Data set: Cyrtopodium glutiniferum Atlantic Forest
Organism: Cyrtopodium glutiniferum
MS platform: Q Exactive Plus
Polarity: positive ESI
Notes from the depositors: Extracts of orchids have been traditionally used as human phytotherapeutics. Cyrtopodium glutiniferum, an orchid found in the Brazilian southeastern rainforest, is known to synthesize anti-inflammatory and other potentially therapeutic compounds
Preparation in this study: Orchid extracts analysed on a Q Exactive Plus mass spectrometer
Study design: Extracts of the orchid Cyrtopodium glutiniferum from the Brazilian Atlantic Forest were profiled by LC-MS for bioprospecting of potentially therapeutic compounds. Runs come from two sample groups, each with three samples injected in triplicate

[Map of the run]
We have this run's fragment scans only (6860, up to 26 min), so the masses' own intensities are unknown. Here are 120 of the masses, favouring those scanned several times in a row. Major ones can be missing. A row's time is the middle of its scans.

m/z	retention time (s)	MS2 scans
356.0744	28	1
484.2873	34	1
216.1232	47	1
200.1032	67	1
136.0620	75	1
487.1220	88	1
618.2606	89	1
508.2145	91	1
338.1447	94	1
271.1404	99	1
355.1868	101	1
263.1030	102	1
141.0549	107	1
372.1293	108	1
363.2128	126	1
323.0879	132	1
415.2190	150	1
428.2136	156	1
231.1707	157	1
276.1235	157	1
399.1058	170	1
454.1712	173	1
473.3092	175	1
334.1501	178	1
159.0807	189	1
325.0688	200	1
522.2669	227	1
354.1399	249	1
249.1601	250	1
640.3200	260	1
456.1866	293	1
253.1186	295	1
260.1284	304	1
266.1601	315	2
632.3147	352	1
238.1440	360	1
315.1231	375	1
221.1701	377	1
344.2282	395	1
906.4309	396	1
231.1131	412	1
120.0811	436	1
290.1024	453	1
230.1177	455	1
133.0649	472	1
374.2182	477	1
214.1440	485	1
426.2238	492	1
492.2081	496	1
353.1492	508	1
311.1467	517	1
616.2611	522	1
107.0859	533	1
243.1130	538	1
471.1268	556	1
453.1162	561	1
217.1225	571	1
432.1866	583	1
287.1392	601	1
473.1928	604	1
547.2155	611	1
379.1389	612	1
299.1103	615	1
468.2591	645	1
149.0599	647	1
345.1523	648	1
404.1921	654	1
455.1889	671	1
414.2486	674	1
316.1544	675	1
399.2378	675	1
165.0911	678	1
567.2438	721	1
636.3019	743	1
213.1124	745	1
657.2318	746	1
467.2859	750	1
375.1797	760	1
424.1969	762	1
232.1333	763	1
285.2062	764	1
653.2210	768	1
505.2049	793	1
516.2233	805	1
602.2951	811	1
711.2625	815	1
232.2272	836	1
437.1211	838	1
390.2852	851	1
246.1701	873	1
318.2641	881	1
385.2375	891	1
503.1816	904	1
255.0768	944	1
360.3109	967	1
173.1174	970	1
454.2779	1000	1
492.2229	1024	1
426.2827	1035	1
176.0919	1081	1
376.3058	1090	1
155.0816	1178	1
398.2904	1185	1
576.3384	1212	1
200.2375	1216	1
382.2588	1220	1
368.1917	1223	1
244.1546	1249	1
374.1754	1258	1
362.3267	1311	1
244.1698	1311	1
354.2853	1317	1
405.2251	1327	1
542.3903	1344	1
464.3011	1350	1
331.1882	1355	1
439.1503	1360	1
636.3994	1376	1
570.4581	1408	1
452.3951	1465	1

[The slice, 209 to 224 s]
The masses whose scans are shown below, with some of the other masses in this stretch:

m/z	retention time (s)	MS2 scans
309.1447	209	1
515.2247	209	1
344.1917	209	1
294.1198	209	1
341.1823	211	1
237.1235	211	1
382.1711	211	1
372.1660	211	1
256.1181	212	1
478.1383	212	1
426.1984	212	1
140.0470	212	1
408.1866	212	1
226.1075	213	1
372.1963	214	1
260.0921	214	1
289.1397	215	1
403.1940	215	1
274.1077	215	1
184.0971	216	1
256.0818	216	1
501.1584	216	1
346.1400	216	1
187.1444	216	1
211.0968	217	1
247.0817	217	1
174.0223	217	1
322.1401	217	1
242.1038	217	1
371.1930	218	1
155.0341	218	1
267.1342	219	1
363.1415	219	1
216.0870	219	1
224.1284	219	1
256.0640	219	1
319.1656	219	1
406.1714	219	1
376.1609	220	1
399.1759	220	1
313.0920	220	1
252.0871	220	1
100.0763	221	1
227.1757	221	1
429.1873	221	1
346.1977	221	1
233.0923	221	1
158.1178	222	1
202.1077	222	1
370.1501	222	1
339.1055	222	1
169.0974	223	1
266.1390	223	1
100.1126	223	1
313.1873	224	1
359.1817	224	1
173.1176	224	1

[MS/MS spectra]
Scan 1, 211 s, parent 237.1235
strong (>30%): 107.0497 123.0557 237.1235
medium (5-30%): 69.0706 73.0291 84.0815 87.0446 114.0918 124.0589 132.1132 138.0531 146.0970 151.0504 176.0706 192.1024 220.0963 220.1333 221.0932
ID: The ion is C12H17N2O3+.
Fragment ions:
  237.1235 precursor
  221.0932 C11H13N2O3+
  192.1024 C11H14NO2+
  176.0706 C10H10NO2+
  151.0504 C7H7N2O2+
  146.0970 C10H12N+
  123.0557 C6H7N2O+
  114.0918 C6H12NO+
  107.0497 C7H7O+
  87.0446 C4H7O2+
  84.0815 C5H10N+
  73.0291 C3H5O2+
  69.0706 C5H9+

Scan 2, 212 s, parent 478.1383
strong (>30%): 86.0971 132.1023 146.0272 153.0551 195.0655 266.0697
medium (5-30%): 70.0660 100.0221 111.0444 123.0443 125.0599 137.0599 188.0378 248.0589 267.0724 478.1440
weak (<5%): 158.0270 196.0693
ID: Ion formula probably C19H28NO11S+.
Fragment ions:
  478.1440 precursor
  266.0697 C9H16NO6S+
  248.0589 C9H14NO5S+
  195.0655 C10H11O4+
  188.0378 C7H10NO3S+
  158.0270 C6H8NO2S+
  153.0551 C8H9O3+
  137.0599 C8H9O2+
  125.0599 C7H9O2+
  123.0443 C7H7O2+
  111.0444 C6H7O2+

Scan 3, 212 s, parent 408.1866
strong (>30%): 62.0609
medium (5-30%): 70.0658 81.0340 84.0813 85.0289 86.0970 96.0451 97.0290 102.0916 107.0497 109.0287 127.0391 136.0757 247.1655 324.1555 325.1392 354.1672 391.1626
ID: Ion formula probably C17H30NO10+.
Fragment ions:
  391.1626 C17H27O10+
  136.0757 C8H10NO+
  127.0391 C6H7O3+
  109.0287 C6H5O2+
  107.0497 C7H7O+
  102.0916 C5H12NO+
  97.0290 C5H5O2+
  96.0451 C5H6NO+
  86.0970 C5H12N+
  85.0289 C4H5O2+
  84.0813 C5H10N+
  81.0340 C5H5O+
  70.0658 C4H8N+
  62.0609 C2H8NO+

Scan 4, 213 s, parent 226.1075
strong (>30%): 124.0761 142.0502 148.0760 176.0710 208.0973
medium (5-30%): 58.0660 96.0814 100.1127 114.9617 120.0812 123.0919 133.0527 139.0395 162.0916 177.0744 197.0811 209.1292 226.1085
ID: C11H16NO4+; most likely C11H15NO4 as [M+H]+. No structure assigned.
Fragment ions:
  226.1085 precursor
  208.0973 C11H14NO3+
  197.0811 C10H13O4+
  176.0710 C10H10NO2+
  162.0916 C10H12NO+
  148.0760 C9H10NO+
  142.0502 C6H8NO3+
  139.0395 C7H7O3+
  133.0527 C8H7NO+•
  124.0761 C7H10NO+
  120.0812 C8H10N+
  96.0814 C6H10N+
  58.0660 C3H8N+

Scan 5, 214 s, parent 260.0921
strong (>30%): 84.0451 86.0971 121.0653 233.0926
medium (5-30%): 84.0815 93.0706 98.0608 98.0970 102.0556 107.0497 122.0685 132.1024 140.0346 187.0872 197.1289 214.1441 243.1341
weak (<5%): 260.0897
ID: C14H14NO4+; most likely C14H13NO4 as [M+H]+. No structure assigned.

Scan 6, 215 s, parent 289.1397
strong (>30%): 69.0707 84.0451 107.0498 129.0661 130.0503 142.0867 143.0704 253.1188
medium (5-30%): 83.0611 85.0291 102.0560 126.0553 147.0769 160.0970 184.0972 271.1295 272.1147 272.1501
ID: C12H21N2O6+; most likely C12H20N2O6 as [M+H]+. No structure assigned. Likely class: Carboxylic acids and derivatives.
Fragment ions:
  272.1147 C12H18NO6+
  271.1295 C12H19N2O5+
  253.1188 C12H17N2O4+
  184.0972 C9H14NO3+
  160.0970 C7H14NO3+
  147.0769 C5H11N2O3+
  143.0704 C7H11O3+
  142.0867 C7H12NO2+
  130.0503 C5H8NO3+
  129.0661 C5H9N2O2+
  126.0553 C6H8NO2+
  107.0498 C7H7O+
  102.0560 C4H8NO2+
  85.0291 C4H5O2+
  84.0451 C4H6NO+
  83.0611 C4H7N2+
  69.0707 C5H9+
Structure candidates for C12H20N2O6 [M+H]+, most likely first:
  0.12 7-[(4-amino-1-carboxy-4-oxobutyl)amino]-7-oxoheptanoic acid, NC(=O)CCC(NC(=O)CCCCCC(=O)O)C(=O)O (in silico)
  0.88 something else

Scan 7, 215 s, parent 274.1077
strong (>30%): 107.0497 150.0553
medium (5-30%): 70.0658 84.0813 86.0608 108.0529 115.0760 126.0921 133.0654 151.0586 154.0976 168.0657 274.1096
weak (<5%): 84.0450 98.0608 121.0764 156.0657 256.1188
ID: C15H16NO4+; most likely C15H15NO4 as [M+H]+. No structure assigned.
Fragment ions:
  274.1096 precursor
  168.0657 C8H10NO3+
  156.0657 C7H10NO3+
  150.0553 C8H8NO2+
  133.0654 C9H9O+
  126.0921 C7H12NO+
  115.0760 C6H11O2+
  107.0497 C7H7O+
  98.0608 C5H8NO+
  86.0608 C4H8NO+
  84.0813 C5H10N+
  84.0450 C4H6NO+
  70.0658 C4H8N+

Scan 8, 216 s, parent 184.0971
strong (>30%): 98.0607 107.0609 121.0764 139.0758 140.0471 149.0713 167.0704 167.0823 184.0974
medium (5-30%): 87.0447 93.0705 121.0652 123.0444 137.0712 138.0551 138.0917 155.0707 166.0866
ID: The ion is C9H14NO3+.
Fragment ions:
  184.0974 precursor
  167.0704 C9H11O3+
  166.0866 C9H12NO2+
  155.0707 C8H11O3+
  140.0471 C7H8O3+•
  139.0758 C8H11O2+
  138.0917 C8H12NO+
  138.0551 C7H8NO2+
  123.0444 C7H7O2+
  121.0652 C8H9O+
  98.0607 C5H8NO+
  93.0705 C7H9+
  87.0447 C4H7O2+

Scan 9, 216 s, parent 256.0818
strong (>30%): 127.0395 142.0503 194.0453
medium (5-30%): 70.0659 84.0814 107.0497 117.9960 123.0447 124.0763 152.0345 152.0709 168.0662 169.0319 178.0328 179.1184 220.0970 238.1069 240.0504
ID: Ion formula probably C11H14NO6+.
Fragment ions:
  240.0504 C10H10NO6+
  194.0453 C9H8NO4+
  168.0662 C8H10NO3+
  152.0709 C8H10NO2+
  152.0345 C7H6NO3+
  142.0503 C6H8NO3+
  127.0395 C6H7O3+
  124.0763 C7H10NO+
  123.0447 C7H7O2+
  107.0497 C7H7O+
  84.0814 C5H10N+
  70.0659 C4H8N+

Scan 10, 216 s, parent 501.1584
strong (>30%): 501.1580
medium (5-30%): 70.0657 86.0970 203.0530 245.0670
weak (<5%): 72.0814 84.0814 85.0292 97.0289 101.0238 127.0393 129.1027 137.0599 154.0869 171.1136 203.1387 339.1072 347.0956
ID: Precursor loses C6H10O5 to 339.1072. Low-mass fragments fit 171.1136 C8H15N2O2+, 154.0869 C8H12NO2+, 129.1027 C6H13N2O+, 127.0393 C6H7O3+, 101.0238 C4H5O3+, 97.0289 C5H5O2+, 86.0970 C5H12N+, 85.0292 C4H5O2+, 84.0814 C5H10N+, 72.0814 C4H10N+, 70.0657 C4H8N+. Often a marker: 86.0970 (leucine or isoleucine immonium), 84.0814 (lysine or pipecolate immonium), 70.0657 (proline immonium); isomers are possible.

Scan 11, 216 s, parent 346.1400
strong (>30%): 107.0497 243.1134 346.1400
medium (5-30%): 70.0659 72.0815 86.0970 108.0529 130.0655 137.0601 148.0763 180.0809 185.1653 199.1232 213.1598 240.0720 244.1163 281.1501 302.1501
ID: Formula candidates: C17H20N3O5+ 0.65. The first would be C17H19N3O5 as [M+H]+. Assuming C17H20N3O5+: assigned product ions: 243.1134 C14H15N2O2+, 199.1232 C13H15N2+, 180.0809 C13H10N+, 148.0763 C9H10NO+, 137.0601 C8H9O2+, 130.0655 C9H8N+, 107.0497 C7H7O+, 86.0970 C5H12N+, 72.0815 C4H10N+, 70.0659 C4H8N+.

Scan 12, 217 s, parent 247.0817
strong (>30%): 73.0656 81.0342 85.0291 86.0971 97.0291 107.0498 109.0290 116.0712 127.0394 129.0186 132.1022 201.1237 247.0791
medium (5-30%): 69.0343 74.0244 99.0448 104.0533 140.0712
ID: Precursor loses C6H10O5 to 85.0291. Low-mass fragments fit 140.0712 C7H10NO2+, 129.0186 C5H5O4+, 127.0394 C6H7O3+, 116.0712 C5H10NO2+, 109.0290 C6H5O2+, 107.0498 C7H7O+, 99.0448 C5H7O2+, 97.0291 C5H5O2+, 85.0291 C4H5O2+, 81.0342 C5H5O+, 74.0244 C2H4NO2+, 73.0656 C4H9O+.

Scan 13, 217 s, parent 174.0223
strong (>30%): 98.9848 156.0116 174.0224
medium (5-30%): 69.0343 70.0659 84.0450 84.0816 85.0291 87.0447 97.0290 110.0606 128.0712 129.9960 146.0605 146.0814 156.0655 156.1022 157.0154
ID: Ion formula probably C6H8NO3S+. This spectrum alone may not be enough to confirm it.
Fragment ions:
  174.0224 precursor
  156.0116 C6H6NO2S+
  129.9960 C4H4NO2S+
  110.0606 C6H8NO+
  97.0290 C5H5O2+
  87.0447 C4H7O2+
  85.0291 C4H5O2+
  84.0450 C4H6NO+
  70.0659 C4H8N+
  69.0343 C4H5O+
Structure candidates for C6H7NO3S [M+H]+, most likely first:
  0.48 2-(1-hydroxyethyl)-1,3-thiazole-4-carboxylic acid, CC(O)c1nc(C(=O)O)cs1
  0.52 something else

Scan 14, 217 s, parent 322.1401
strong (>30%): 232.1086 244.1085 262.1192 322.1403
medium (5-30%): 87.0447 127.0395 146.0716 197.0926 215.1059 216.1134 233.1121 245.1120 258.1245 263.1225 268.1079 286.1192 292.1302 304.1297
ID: C15H20N3O5+; most likely C15H19N3O5 as [M+H]+. No structure assigned.
Fragment ions:
  322.1403 precursor
  304.1297 C15H18N3O4+
  292.1302 C14H18N3O4+
  286.1192 C15H16N3O3+
  262.1192 C13H16N3O3+
  258.1245 C14H16N3O2+
  244.1085 C13H14N3O2+
  232.1086 C12H14N3O2+
  216.1134 C12H14N3O+
  197.0926 C9H13N2O3+
  146.0716 C8H8N3+
  127.0395 C6H7O3+
  87.0447 C4H7O2+

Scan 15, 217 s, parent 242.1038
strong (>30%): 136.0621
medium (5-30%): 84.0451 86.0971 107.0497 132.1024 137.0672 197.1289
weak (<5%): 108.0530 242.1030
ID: The ion is C12H12N5O+. Likely class: Imidazopyrimidines.
Fragment ions:
  242.1030 precursor
  136.0621 C5H6N5+
  107.0497 C7H7O+
  84.0451 C4H6NO+

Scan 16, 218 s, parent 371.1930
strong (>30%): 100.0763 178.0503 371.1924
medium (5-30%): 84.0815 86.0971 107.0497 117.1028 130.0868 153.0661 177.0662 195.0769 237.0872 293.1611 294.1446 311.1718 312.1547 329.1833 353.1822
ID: Ion formula probably C16H27N4O6+.
Fragment ions:
  371.1924 precursor
  329.1833 C14H25N4O5+
  311.1718 C14H23N4O4+
  293.1611 C14H21N4O3+
  237.0872 C11H13N2O4+
  195.0769 C9H11N2O3+
  178.0503 C9H8NO3+
  177.0662 C9H9N2O2+
  153.0661 C7H9N2O2+
  130.0868 C6H12NO2+
  117.1028 C5H13N2O+
  107.0497 C7H7O+
  100.0763 C5H10NO+
  86.0971 C5H12N+
  84.0815 C5H10N+

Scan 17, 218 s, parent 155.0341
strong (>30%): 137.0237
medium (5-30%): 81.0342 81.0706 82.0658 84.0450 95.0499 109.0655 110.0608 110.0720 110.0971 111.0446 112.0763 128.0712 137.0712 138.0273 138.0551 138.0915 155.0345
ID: C7H7O4+; most likely C7H6O4 as [M+H]+. No structure assigned.
Fragment ions:
  155.0345 precursor
  137.0237 C7H5O3+
  111.0446 C6H7O2+
  81.0342 C5H5O+
Structure candidates for C7H6O4 [M+H]+, most likely first:
  0.06 2,3-Dihydroxybenzoic acid, O=C(O)c1cccc(O)c1O
  0.04 2,5-dihydroxybenzoic acid, O=C(O)c1cc(O)ccc1O
  0.90 something else

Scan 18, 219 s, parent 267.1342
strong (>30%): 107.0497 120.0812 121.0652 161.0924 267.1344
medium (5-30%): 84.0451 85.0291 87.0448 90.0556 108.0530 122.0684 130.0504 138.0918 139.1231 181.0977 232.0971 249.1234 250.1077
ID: C13H19N2O4+; most likely C13H18N2O4 as [M+H]+. No structure assigned. Likely class: Carboxylic acids and derivatives.
Fragment ions:
  267.1344 precursor
  250.1077 C13H16NO4+
  232.0971 C13H14NO3+
  181.0977 C9H13N2O2+
  161.0924 C6H13N2O3+
  139.1231 C8H15N2+
  138.0918 C8H12NO+
  130.0504 C5H8NO3+
  121.0652 C8H9O+
  120.0812 C8H10N+
  107.0497 C7H7O+
  90.0556 C3H8NO2+
  87.0448 C4H7O2+
  85.0291 C4H5O2+
  84.0451 C4H6NO+

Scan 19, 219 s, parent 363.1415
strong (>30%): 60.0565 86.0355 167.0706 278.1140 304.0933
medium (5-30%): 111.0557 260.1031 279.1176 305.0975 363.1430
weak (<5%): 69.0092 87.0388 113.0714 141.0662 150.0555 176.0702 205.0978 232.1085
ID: Low-mass fragments fit 111.0557 C5H7N2O+. Formula candidates: C15H19N6O5+ 0.29.

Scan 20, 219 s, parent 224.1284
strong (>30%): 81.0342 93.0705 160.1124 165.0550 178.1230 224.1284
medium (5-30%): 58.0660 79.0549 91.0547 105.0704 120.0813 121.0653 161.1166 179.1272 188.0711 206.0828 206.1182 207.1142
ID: The ion is C12H18NO3+. Likely class: Carboxylic acids and derivatives.
Fragment ions:
  224.1284 precursor
  206.1182 C12H16NO2+
  178.1230 C11H16NO+
  165.0550 C9H9O3+
  160.1124 C11H14N+
  121.0653 C8H9O+
  120.0813 C8H10N+
  105.0704 C8H9+
  93.0705 C7H9+
  91.0547 C7H7+
  81.0342 C5H5O+
  79.0549 C6H7+
  58.0660 C3H8N+

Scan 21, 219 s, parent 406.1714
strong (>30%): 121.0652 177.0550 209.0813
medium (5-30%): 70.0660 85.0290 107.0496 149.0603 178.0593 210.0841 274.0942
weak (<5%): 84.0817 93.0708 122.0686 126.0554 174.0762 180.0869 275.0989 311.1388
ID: Tentatively Geniposide, COC(=O)C1=COC(OC2OC(CO)C(O)C(O)C2O)C2C(CO)=CCC12 or a related isomer (C17H24O10, [M+NH4]+).
Fragment ions:
  274.0942 C11H16NO7+
  209.0813 C11H13O4+
  177.0550 C10H9O3+
  149.0603 C9H9O2+
  121.0652 C8H9O+
  107.0496 C7H7O+
  85.0290 C4H5O2+
Structure candidates for C17H24O10 [M+NH4]+, most likely first:
  0.33 Geniposide, COC(=O)C1=COC(OC2OC(CO)C(O)C(O)C2O)C2C(CO)=CCC12
  0.03 COC(=O)C1=COC(OC2OC(CO)C(O)C(O)C2O)C2=C(C)C(O)CC12
  0.03 COCC1=CCC2C(C(=O)O)=COC(OC3OC(CO)C(O)C(O)C3O)C12
  0.61 something else

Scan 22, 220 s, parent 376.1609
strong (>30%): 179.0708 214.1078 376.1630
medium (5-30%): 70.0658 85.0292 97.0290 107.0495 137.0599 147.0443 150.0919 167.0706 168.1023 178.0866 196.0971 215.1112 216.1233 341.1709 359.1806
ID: Ion formula probably C16H26NO9+.
Fragment ions:
  376.1630 precursor
  216.1233 C10H18NO4+
  214.1078 C10H16NO4+
  196.0971 C10H14NO3+
  179.0708 C10H11O3+
  178.0866 C10H12NO2+
  168.1023 C9H14NO2+
  167.0706 C9H11O3+
  150.0919 C9H12NO+
  147.0443 C9H7O2+
  137.0599 C8H9O2+
  107.0495 C7H7O+
  97.0290 C5H5O2+
  85.0292 C4H5O2+
  70.0658 C4H8N+

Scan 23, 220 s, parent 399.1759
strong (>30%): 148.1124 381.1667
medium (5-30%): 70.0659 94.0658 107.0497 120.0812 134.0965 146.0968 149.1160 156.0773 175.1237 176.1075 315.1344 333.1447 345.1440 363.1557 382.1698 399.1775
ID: Precursor loses H2O to 381.1667, 2 H2O to 363.1557. Formula candidates: C18H27N2O8+ 0.53. The first would be C18H26N2O8 as [M+H]+. Assuming C18H27N2O8+: assigned product ions: 381.1667 C18H25N2O7+, 363.1557 C18H23N2O6+, 315.1344 C17H19N2O4+, 176.1075 C11H14NO+, 175.1237 C11H15N2+, 148.1124 C10H14N+, 146.0968 C10H12N+, 134.0965 C9H12N+, 120.0812 C8H10N+, 107.0497 C7H7O+, 94.0658 C6H8N+, 70.0659 C4H8N+.

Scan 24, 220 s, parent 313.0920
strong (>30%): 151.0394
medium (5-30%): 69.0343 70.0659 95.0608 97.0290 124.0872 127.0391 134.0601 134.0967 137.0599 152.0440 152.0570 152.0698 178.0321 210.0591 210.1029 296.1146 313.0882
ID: Precursor loses C6H10O5 to 151.0394, C6H8O6 to 137.0599. Low-mass fragments fit 134.0967 C9H12N+, 134.0601 C8H8NO+, 127.0391 C6H7O3+, 124.0872 C6H10N3+, 97.0290 C5H5O2+, 95.0608 C5H7N2+, 70.0659 C4H8N+, 69.0343 C4H5O+.

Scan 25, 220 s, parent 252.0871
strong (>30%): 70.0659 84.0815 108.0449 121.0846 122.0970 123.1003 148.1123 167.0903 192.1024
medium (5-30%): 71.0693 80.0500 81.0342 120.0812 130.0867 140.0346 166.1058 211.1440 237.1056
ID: Formula candidates: C12H14NO5+ 0.79. The first would be C12H13NO5 as [M+H]+. Assuming C12H14NO5+: peaks explained: 140.0346 C6H6NO3+, 122.0970 C8H12N+, 120.0812 C8H10N+, 108.0449 C6H6NO+, 84.0815 C5H10N+, 81.0342 C5H5O+, 80.0500 C5H6N+, 70.0659 C4H8N+.

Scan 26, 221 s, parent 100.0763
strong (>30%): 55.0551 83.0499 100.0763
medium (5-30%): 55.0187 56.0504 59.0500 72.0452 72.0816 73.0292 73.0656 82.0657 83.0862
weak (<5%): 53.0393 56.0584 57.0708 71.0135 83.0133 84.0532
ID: The ion is C5H10NO+.
Fragment ions:
  100.0763 precursor
  83.0499 C5H7O+
  82.0657 C5H8N+
  73.0656 C4H9O+
  72.0816 C4H10N+
  72.0452 C3H6NO+
  59.0500 C3H7O+
  57.0708 C4H9+
  56.0504 C3H6N+
  55.0551 C4H7+
  55.0187 C3H3O+
  53.0393 C4H5+

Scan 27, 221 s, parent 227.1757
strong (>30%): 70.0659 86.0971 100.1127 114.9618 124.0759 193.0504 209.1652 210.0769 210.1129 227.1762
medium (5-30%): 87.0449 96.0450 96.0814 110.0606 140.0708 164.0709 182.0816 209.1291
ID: Ion formula probably C12H23N2O2+.
Fragment ions:
  227.1762 precursor
  209.1652 C12H21N2O+
  140.0708 C7H10NO2+
  124.0759 C7H10NO+
  110.0606 C6H8NO+
  100.1127 C6H14N+
  96.0814 C6H10N+
  96.0450 C5H6NO+
  87.0449 C4H7O2+
  86.0971 C5H12N+
  70.0659 C4H8N+

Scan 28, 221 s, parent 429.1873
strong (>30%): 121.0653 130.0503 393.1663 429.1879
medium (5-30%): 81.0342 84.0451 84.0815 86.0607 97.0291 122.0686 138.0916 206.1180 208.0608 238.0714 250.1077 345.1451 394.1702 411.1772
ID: C19H29N2O9+; most likely C19H28N2O9 as [M+H]+. No structure assigned.
Fragment ions:
  429.1879 precursor
  411.1772 C19H27N2O8+
  393.1663 C19H25N2O7+
  345.1451 C18H21N2O5+
  250.1077 C13H16NO4+
  238.0714 C11H12NO5+
  208.0608 C10H10NO4+
  206.1180 C12H16NO2+
  138.0916 C8H12NO+
  130.0503 C5H8NO3+
  121.0653 C8H9O+
  97.0291 C5H5O2+
  86.0607 C4H8NO+
  84.0815 C5H10N+
  84.0451 C4H6NO+
  81.0342 C5H5O+

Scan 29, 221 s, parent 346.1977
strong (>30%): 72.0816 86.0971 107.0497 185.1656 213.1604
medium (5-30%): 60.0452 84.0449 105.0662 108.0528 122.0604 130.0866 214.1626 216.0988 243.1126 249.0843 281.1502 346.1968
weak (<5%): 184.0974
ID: C15H28N3O6+; most likely C15H27N3O6 as [M+H]+. No structure assigned.
Fragment ions:
  346.1968 precursor
  281.1502 C14H21N2O4+
  216.0988 C8H14N3O4+
  213.1604 C11H21N2O2+
  185.1656 C10H21N2O+
  184.0974 C9H14NO3+
  130.0866 C6H12NO2+
  122.0604 C7H8NO+
  107.0497 C7H7O+
  105.0662 C3H9N2O2+
  86.0971 C5H12N+
  84.0449 C4H6NO+
  72.0816 C4H10N+
  60.0452 C2H6NO+

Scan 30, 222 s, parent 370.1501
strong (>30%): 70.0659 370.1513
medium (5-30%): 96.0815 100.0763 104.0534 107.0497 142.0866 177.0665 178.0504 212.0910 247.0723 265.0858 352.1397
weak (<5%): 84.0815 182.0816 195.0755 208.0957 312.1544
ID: Ion formula probably C17H24NO8+.
Fragment ions:
  370.1513 precursor
  352.1397 C17H22NO7+
  182.0816 C9H12NO3+
  178.0504 C9H8NO3+
  142.0866 C7H12NO2+
  107.0497 C7H7O+
  100.0763 C5H10NO+
  96.0815 C6H10N+
  84.0815 C5H10N+
  70.0659 C4H8N+

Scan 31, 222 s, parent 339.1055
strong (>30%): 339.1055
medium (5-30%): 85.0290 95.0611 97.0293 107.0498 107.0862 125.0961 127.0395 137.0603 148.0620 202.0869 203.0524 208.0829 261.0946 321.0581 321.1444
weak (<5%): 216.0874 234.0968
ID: Low-mass fragments fit 148.0620 C6H6N5+, 137.0603 C8H9O2+, 127.0395 C6H7O3+, 107.0862 C8H11+, 107.0498 C7H7O+, 97.0293 C5H5O2+, 95.0611 C5H7N2+, 85.0290 C4H5O2+.

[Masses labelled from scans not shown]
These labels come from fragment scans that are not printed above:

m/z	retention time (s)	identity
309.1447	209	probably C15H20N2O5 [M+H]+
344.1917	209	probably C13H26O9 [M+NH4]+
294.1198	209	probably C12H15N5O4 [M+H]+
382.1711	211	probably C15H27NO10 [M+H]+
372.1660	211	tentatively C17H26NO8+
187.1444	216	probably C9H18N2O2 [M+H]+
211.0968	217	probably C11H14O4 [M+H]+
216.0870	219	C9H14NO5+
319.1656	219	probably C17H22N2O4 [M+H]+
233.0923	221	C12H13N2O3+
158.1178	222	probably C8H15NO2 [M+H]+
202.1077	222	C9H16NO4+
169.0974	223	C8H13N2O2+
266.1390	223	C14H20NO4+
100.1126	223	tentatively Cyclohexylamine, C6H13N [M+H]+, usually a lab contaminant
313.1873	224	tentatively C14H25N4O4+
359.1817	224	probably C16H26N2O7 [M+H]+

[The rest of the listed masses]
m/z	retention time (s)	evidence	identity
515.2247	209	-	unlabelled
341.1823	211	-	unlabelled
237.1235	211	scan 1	C12H17N2O3+
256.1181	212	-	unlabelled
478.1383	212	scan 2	tentatively C19H28NO11S+
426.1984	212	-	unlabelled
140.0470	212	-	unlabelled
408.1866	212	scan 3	tentatively C17H30NO10+
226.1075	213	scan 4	probably C11H15NO4 [M+H]+
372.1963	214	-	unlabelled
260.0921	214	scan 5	probably C14H13NO4 [M+H]+
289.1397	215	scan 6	probably C12H20N2O6 [M+H]+
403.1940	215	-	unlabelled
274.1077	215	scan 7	probably C15H15NO4 [M+H]+
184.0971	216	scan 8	C9H14NO3+
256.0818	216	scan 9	tentatively C11H14NO6+
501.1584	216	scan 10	unlabelled
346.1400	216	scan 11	unlabelled
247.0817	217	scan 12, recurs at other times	unlabelled (perhaps background, or a peak's tail)
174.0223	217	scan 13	tentatively C6H8NO3S+
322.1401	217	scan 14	probably C15H19N3O5 [M+H]+
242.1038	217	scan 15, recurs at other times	C12H12N5O+ (perhaps background, or a peak's tail)
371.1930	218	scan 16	tentatively C16H27N4O6+
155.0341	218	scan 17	probably C7H6O4 [M+H]+
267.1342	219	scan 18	probably C13H18N2O4 [M+H]+
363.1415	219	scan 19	unlabelled
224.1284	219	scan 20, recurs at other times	C12H18NO3+ (perhaps background, or a peak's tail)
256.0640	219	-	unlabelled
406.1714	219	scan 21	tentatively Geniposide or an isomer, C17H24O10 [M+NH4]+
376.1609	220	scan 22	tentatively C16H26NO9+
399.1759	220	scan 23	unlabelled
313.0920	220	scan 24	unlabelled
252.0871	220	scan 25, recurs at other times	unlabelled (perhaps background, or a peak's tail)
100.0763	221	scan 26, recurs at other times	C5H10NO+ (perhaps background, or a peak's tail)
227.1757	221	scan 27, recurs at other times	tentatively C12H23N2O2+ (perhaps background, or a peak's tail)
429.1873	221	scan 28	probably C19H28N2O9 [M+H]+
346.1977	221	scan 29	probably C15H27N3O6 [M+H]+
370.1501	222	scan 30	tentatively C17H24NO8+
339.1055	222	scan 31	unlabelled
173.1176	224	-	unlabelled